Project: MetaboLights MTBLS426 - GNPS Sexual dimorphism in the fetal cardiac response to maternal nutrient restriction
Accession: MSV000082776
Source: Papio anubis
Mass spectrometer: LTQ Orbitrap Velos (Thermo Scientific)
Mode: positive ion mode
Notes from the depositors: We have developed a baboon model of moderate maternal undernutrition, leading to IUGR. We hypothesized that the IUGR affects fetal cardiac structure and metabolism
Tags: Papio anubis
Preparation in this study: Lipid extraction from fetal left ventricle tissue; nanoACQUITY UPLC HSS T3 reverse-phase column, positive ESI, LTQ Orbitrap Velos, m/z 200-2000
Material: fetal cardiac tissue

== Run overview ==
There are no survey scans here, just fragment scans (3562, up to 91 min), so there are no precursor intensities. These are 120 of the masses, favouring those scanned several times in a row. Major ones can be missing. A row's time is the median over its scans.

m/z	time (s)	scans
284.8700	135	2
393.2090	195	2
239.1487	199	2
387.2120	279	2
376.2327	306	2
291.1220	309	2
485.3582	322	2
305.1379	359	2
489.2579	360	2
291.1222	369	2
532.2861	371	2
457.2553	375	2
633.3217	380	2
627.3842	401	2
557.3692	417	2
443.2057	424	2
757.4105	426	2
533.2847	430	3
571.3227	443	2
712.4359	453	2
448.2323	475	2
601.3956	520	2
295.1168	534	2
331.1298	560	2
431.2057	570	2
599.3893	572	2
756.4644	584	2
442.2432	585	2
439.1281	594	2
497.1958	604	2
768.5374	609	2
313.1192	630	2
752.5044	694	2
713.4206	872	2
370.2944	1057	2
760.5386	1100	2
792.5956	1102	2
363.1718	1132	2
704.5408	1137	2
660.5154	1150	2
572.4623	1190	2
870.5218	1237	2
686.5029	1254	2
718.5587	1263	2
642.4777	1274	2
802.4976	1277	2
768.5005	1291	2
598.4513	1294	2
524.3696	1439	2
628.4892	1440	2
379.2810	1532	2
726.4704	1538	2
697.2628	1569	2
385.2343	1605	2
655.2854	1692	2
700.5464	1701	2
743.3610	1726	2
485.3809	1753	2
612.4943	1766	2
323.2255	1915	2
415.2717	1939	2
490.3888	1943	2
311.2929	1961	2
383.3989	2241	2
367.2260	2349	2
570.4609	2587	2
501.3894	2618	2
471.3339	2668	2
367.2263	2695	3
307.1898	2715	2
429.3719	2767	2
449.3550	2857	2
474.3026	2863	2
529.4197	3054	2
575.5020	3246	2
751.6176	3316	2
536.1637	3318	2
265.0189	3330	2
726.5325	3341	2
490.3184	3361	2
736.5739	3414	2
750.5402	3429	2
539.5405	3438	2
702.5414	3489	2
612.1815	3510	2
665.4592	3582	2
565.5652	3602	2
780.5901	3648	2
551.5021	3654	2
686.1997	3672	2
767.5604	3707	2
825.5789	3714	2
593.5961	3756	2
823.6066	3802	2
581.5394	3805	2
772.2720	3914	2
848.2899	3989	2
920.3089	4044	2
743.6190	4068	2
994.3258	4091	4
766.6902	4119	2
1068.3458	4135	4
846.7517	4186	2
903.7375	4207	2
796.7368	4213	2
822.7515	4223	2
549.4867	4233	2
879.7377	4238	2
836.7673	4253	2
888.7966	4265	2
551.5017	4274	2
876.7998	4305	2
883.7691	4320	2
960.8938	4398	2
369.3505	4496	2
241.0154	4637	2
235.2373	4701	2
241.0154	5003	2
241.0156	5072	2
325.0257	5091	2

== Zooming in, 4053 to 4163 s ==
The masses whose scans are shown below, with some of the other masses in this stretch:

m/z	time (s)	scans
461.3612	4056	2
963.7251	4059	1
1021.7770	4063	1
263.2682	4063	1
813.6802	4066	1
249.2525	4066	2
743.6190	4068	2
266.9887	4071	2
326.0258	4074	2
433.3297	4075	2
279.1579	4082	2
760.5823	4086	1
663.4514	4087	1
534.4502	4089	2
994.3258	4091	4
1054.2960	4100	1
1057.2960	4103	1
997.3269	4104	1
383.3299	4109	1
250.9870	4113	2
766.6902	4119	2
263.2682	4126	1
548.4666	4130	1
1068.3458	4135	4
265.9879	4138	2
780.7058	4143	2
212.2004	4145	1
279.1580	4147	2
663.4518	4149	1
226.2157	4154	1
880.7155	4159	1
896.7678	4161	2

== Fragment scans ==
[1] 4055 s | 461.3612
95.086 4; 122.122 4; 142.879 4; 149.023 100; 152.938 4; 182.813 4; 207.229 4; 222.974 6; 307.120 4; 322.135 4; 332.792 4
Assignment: Best ion formula, uncertain: C29H49O4+. Confidence 0.74.
Ranked candidates for C29H48O4 [M+H]+:
- 0.20 1-O-decyl 2-O-undecyl benzene-1,2-dicarboxylate, CCCCCCCCCCCOC(=O)c1ccccc1C(=O)OCCCCCCCCCC
- 0.06 1-O-decyl 2-O-(9-methyldecyl) benzene-1,2-dicarboxylate, CCCCCCCCCCOC(=O)c1ccccc1C(=O)OCCCCCCCCC(C)C
- 0.05 1-O-hexadecyl 2-O-(3-methylbutyl) benzene-1,2-dicarboxylate, CCCCCCCCCCCCCCCCOC(=O)c1ccccc1C(=O)OCCC(C)C
- 0.04 CCCCCCCCCCCCCCOC(=O)c1ccccc1C(=O)OC(C)CCC(C)C
- 0.04 2-O-(8-methylnonyl) 1-O-undecyl benzene-1,2-dicarboxylate, CCCCCCCCCCCOC(=O)c1ccccc1C(=O)OCCCCCCCC(C)C
- 0.61 not listed
Assigned peaks:
- 149.023 C8H5O3+
- 95.086 C7H11+

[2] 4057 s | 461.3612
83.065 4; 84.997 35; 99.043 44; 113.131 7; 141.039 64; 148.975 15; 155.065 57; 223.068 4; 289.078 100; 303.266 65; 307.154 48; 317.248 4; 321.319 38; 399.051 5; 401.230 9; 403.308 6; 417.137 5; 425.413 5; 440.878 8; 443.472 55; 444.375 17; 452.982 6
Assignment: Best ion formula, uncertain: C29H49O4+. A better scan would help confirm this. Some main peaks are unassigned, so the spectrum may be mixed.

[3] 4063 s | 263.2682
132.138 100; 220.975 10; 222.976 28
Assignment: Best ion formula, uncertain: C14H35N2O2+. Confidence 0.81.
Assigned peaks:
- 132.138 C7H18NO+

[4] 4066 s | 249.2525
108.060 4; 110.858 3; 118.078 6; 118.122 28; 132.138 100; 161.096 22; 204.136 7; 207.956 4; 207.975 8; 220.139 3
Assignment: By mass alone: 132.138 C7H18NO+, 118.122 C6H16NO+.

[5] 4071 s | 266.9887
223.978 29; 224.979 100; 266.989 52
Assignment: Likely inorganic or metal-containing ion. Confidence 0.80.

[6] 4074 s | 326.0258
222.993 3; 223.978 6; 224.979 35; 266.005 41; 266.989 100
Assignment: Losses from the precursor: C2H4O2 to 266.005. Formula candidates: C14H7F3NO5+, score 0.30.

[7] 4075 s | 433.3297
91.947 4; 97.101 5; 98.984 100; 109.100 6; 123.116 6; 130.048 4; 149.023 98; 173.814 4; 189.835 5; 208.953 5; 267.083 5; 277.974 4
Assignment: Best ion formula, uncertain: C27H45O4+.

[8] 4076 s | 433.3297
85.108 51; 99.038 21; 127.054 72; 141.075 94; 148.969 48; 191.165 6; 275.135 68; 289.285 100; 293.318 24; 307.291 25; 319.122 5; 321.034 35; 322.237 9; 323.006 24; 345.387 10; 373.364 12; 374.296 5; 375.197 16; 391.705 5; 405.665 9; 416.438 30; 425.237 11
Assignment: Best ion formula, uncertain: C27H45O4+. Some main peaks are unassigned, so the spectrum may be mixed.

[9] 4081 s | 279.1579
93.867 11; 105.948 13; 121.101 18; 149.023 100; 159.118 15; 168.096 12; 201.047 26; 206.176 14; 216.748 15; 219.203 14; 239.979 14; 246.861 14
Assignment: Ion C16H23O4+, likely [M+H]+ of C16H22O4; structure open.

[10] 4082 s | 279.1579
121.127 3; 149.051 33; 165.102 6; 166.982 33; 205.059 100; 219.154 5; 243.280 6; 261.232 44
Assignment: The ion is C16H23O4+. A better scan would help confirm this. Some main peaks are unassigned, so the spectrum may be mixed.

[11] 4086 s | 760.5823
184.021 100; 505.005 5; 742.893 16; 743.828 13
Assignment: The ion is C42H83NO8P+.

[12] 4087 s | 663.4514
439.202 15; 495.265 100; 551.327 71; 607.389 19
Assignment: [M+H]+ of C42H63O4P, probably Tris(2,4-di-tert-butylphenyl)phosphate, CC(C)(C)c1ccc(OP(=O)(Oc2ccc(C(C)(C)C)cc2C(C)(C)C)Oc2ccc(C(C)(C)C)cc2C(C)(C)C)c(C(C)(C)C)c1. Confidence 0.80.
Ranked candidates for C42H63O4P [M+H]+:
- 0.80 Tris(2,4-di-tert-butylphenyl)phosphate, CC(C)(C)c1ccc(OP(=O)(Oc2ccc(C(C)(C)C)cc2C(C)(C)C)Oc2ccc(C(C)(C)C)cc2C(C)(C)C)c(C(C)(C)C)c1
- 0.04 tris(3,5-ditert-butylphenyl) phosphate, CC(C)(C)c1cc(OP(=O)(Oc2cc(C(C)(C)C)cc(C(C)(C)C)c2)Oc2cc(C(C)(C)C)cc(C(C)(C)C)c2)cc(C(C)(C)C)c1
- 0.16 not listed
Assigned peaks:
- 607.389 C38H56O4P+ loss of C4H8
- 551.327 C34H48O4P+
- 495.265 C30H40O4P+
- 439.202 C26H32O4P+

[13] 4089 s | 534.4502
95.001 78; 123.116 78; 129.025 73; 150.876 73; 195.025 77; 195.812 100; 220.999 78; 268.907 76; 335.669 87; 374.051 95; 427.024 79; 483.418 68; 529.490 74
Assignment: Best ion formula, uncertain: C33H60NO4+. This ion alone may not settle the call.

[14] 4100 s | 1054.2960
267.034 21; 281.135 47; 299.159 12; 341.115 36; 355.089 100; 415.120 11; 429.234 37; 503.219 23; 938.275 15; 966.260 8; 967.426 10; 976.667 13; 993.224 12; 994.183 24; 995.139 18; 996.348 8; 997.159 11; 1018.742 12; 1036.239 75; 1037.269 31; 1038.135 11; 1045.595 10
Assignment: Likely siloxane background ion. A better scan would help confirm this. Confidence 0.93.

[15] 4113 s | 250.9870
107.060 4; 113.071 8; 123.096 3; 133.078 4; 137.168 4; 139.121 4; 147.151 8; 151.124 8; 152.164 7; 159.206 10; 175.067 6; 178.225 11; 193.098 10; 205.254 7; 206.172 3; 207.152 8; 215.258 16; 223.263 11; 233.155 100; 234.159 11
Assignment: Likely inorganic or metal-containing ion. A better scan would help confirm this. Confidence 0.78.

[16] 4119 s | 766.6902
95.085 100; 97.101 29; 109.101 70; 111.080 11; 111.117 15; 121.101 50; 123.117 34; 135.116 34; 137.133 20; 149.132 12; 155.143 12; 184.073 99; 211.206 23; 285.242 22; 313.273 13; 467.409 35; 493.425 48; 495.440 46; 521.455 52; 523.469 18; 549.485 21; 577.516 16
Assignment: triacylglycerol; TG 44:1; C47H88O6; [M+NH4]+.
Assigned peaks:
- 577.516 C37H69O4+
- 549.485 C35H65O4+
- 523.469 C33H63O4+
- 521.455 C33H61O4+
- 495.440 C31H59O4+
- 493.425 C31H57O4+
- 467.409 C29H55O4+
- 313.273 C19H37O3+
- 285.242 C17H33O3+
- 211.206 C14H27O+
- 155.143 C10H19O+
- 149.132 C11H17+
- 137.133 C10H17+
- 135.116 C10H15+
- 123.117 C9H15+
- 121.101 C9H13+
- 111.117 C8H15+
- 111.080 C7H11O+
- 109.101 C8H13+
- 97.101 C7H13+
- 95.085 C7H11+

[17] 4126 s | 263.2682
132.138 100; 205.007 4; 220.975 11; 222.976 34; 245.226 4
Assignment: Best ion formula, uncertain: C14H35N2O2+. Confidence 0.81.
Assigned peaks:
- 132.138 C7H18NO+

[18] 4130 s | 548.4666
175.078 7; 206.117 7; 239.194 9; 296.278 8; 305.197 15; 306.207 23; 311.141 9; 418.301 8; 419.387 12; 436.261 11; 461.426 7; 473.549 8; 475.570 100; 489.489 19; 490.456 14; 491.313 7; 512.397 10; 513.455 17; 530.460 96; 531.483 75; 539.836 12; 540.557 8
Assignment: Best ion formula, uncertain: C34H62NO4+.

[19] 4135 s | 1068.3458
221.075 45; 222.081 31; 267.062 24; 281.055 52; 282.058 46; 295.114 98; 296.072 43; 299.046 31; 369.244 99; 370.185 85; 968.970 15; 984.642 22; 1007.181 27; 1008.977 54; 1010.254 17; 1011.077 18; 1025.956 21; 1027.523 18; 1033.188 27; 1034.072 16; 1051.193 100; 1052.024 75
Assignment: Likely siloxane background ion. A better scan would help confirm this. Confidence 0.93.

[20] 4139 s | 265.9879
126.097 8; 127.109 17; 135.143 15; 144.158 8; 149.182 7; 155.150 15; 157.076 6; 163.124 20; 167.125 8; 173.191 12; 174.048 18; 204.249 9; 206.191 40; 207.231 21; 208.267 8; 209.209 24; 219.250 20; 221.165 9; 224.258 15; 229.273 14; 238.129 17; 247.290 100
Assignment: Likely inorganic or metal-containing ion. A better scan would help confirm this. Confidence 0.78.

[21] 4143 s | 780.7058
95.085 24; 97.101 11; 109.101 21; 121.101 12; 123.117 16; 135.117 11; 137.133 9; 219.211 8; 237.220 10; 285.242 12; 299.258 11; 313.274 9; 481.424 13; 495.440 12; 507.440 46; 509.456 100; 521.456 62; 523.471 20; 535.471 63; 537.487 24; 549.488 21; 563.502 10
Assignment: triacylglycerol; TG 45:1; C48H90O6; [M+NH4]+.
Assigned peaks:
- 563.502 C36H67O4+
- 549.488 C35H65O4+
- 537.487 C34H65O4+
- 535.471 C34H63O4+
- 523.471 C33H63O4+
- 521.456 C33H61O4+
- 509.456 C32H61O4+
- 507.440 C32H59O4+
- 495.440 C31H59O4+
- 481.424 C30H57O4+
- 313.274 C19H37O3+
- 299.258 C18H35O3+
- 285.242 C17H33O3+
- 237.220 C16H29O+
- 219.211 C16H27+
- 137.133 C10H17+
- 135.117 C10H15+
- 123.117 C9H15+
- 121.101 C9H13+
- 109.101 C8H13+
- 97.101 C7H13+
- 95.085 C7H11+

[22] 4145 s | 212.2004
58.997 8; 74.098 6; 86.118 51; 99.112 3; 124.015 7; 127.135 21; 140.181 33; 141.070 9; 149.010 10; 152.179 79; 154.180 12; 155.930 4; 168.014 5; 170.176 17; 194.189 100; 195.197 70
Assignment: Best ion formula, uncertain: C13H26NO+. Some main peaks are unassigned, so the spectrum may be mixed.

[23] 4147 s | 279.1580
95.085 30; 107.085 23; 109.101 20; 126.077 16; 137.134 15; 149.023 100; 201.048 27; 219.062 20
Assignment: Ion C16H23O4+, likely [M+H]+ of C16H22O4; structure open. Confidence 0.93.
Ranked candidates for C16H22O4 [M+H]+:
- 0.28 Dibutyl phthalate, CCCCOC(=O)c1ccccc1C(=O)OCCCC
- 0.07 Octyl hydrogen phthalate, CCCCCCCCOC(=O)c1ccccc1C(=O)O
- 0.06 Diisobutyl phthalate, CC(C)COC(=O)c1ccccc1C(=O)OCC(C)C
- 0.04 MEHP, CCCCC(CC)COC(=O)c1ccccc1C(=O)O
- 0.55 not listed
Assigned peaks:
- 149.023 C8H5O3+
- 109.101 C8H13+
- 107.085 C8H11+
- 95.085 C7H11+

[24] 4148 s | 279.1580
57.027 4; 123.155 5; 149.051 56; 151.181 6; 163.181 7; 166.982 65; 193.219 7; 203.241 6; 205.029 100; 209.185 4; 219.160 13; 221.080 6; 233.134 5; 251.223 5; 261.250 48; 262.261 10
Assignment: The ion is C16H23O4+. A better scan would help confirm this. Some main peaks are unassigned, so the spectrum may be mixed.

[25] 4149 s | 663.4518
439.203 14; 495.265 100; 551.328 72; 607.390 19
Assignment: [M+H]+ of C42H63O4P, probably Tris(2,4-di-tert-butylphenyl)phosphate, CC(C)(C)c1ccc(OP(=O)(Oc2ccc(C(C)(C)C)cc2C(C)(C)C)Oc2ccc(C(C)(C)C)cc2C(C)(C)C)c(C(C)(C)C)c1. Confidence 0.80. Class: Organic phosphoric acids and derivatives.
Ranked candidates for C42H63O4P [M+H]+:
- 0.80 Tris(2,4-di-tert-butylphenyl)phosphate, CC(C)(C)c1ccc(OP(=O)(Oc2ccc(C(C)(C)C)cc2C(C)(C)C)Oc2ccc(C(C)(C)C)cc2C(C)(C)C)c(C(C)(C)C)c1
- 0.04 tris(3,5-ditert-butylphenyl) phosphate, CC(C)(C)c1cc(OP(=O)(Oc2cc(C(C)(C)C)cc(C(C)(C)C)c2)Oc2cc(C(C)(C)C)cc(C(C)(C)C)c2)cc(C(C)(C)C)c1
- 0.16 not listed
Assigned peaks:
- 607.390 C38H56O4P+ loss of C4H8
- 551.328 C34H48O4P+
- 495.265 C30H40O4P+
- 439.203 C26H32O4P+

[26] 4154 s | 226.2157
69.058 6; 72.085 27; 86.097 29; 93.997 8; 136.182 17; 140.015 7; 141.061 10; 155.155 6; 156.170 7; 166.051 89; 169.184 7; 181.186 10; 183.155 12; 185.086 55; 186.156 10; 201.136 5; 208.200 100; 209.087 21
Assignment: Best ion formula, uncertain: C14H28NO+. This spectrum alone may not be enough to confirm it. Some main peaks are unassigned, so the spectrum may be mixed.

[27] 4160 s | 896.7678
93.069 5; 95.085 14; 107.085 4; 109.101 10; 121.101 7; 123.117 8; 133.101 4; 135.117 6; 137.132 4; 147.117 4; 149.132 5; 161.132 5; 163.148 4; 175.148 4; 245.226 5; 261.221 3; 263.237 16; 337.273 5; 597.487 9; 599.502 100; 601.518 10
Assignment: Level 3: TG 54:6 | C57H98O6 | [M+NH4]+. Only the total of carbons and double bonds is known.
Assigned peaks:
- 601.518 C39H69O4+
- 599.502 C39H67O4+
- 597.487 C39H65O4+
- 337.273 C21H37O3+
- 263.237 C18H31O+
- 245.226 C18H29+
- 175.148 C13H19+
- 163.148 C12H19+
- 161.132 C12H17+
- 149.132 C11H17+
- 135.117 C10H15+
- 133.101 C10H13+
- 123.117 C9H15+
- 121.101 C9H13+
- 109.101 C8H13+
- 107.085 C8H11+
- 95.085 C7H11+
- 93.069 C7H9+

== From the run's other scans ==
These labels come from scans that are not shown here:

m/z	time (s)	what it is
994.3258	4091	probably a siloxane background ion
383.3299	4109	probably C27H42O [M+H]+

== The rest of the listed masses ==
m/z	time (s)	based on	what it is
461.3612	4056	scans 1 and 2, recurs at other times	tentatively C29H49O4+ (perhaps background, or a peak's tail)
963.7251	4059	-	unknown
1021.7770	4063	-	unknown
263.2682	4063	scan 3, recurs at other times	tentatively C14H35N2O2+ (perhaps background, or a peak's tail)
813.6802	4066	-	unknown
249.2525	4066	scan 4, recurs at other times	unknown (perhaps background, or a peak's tail)
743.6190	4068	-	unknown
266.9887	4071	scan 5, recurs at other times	probably an inorganic or metal-containing ion (perhaps background, or a peak's tail)
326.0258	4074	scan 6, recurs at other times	unknown (perhaps background, or a peak's tail)
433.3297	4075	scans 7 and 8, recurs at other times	tentatively C27H45O4+ (perhaps background, or a peak's tail)
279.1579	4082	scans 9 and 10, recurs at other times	probably C16H22O4 [M+H]+ (perhaps background, or a peak's tail)
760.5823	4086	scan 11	probably C42H83NO8P+
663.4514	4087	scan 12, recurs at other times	likely Tris(2,4-di-tert-butylphenyl)phosphate, C42H63O4P [M+H]+, usually a lab contaminant (perhaps background, or a peak's tail)
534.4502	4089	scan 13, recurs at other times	tentatively C33H60NO4+ (perhaps background, or a peak's tail)
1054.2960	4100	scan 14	probably a siloxane background ion
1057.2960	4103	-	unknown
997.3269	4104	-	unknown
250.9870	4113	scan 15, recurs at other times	probably an inorganic or metal-containing ion (perhaps background, or a peak's tail)
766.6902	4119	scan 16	TG 44:1, C47H88O6 [M+NH4]+
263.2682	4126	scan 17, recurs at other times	tentatively C14H35N2O2+ (perhaps background, or a peak's tail)
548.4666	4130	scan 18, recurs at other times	tentatively C34H62NO4+ (perhaps background, or a peak's tail)
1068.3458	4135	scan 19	probably a siloxane background ion
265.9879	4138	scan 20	probably an inorganic or metal-containing ion
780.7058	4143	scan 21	TG 45:1, C48H90O6 [M+NH4]+
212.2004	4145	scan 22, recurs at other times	tentatively C13H26NO+ (the spectrum may be mixed) (perhaps background, or a peak's tail)
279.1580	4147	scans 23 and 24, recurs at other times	probably C16H22O4 [M+H]+ (perhaps background, or a peak's tail)
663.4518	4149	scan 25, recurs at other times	likely Tris(2,4-di-tert-butylphenyl)phosphate, C42H63O4P [M+H]+, usually a lab contaminant (perhaps background, or a peak's tail)
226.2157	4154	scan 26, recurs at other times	tentatively C14H28NO+ (the spectrum may be mixed) (perhaps background, or a peak's tail)
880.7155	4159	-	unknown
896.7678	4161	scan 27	TG 54:6, C57H98O6 [M+NH4]+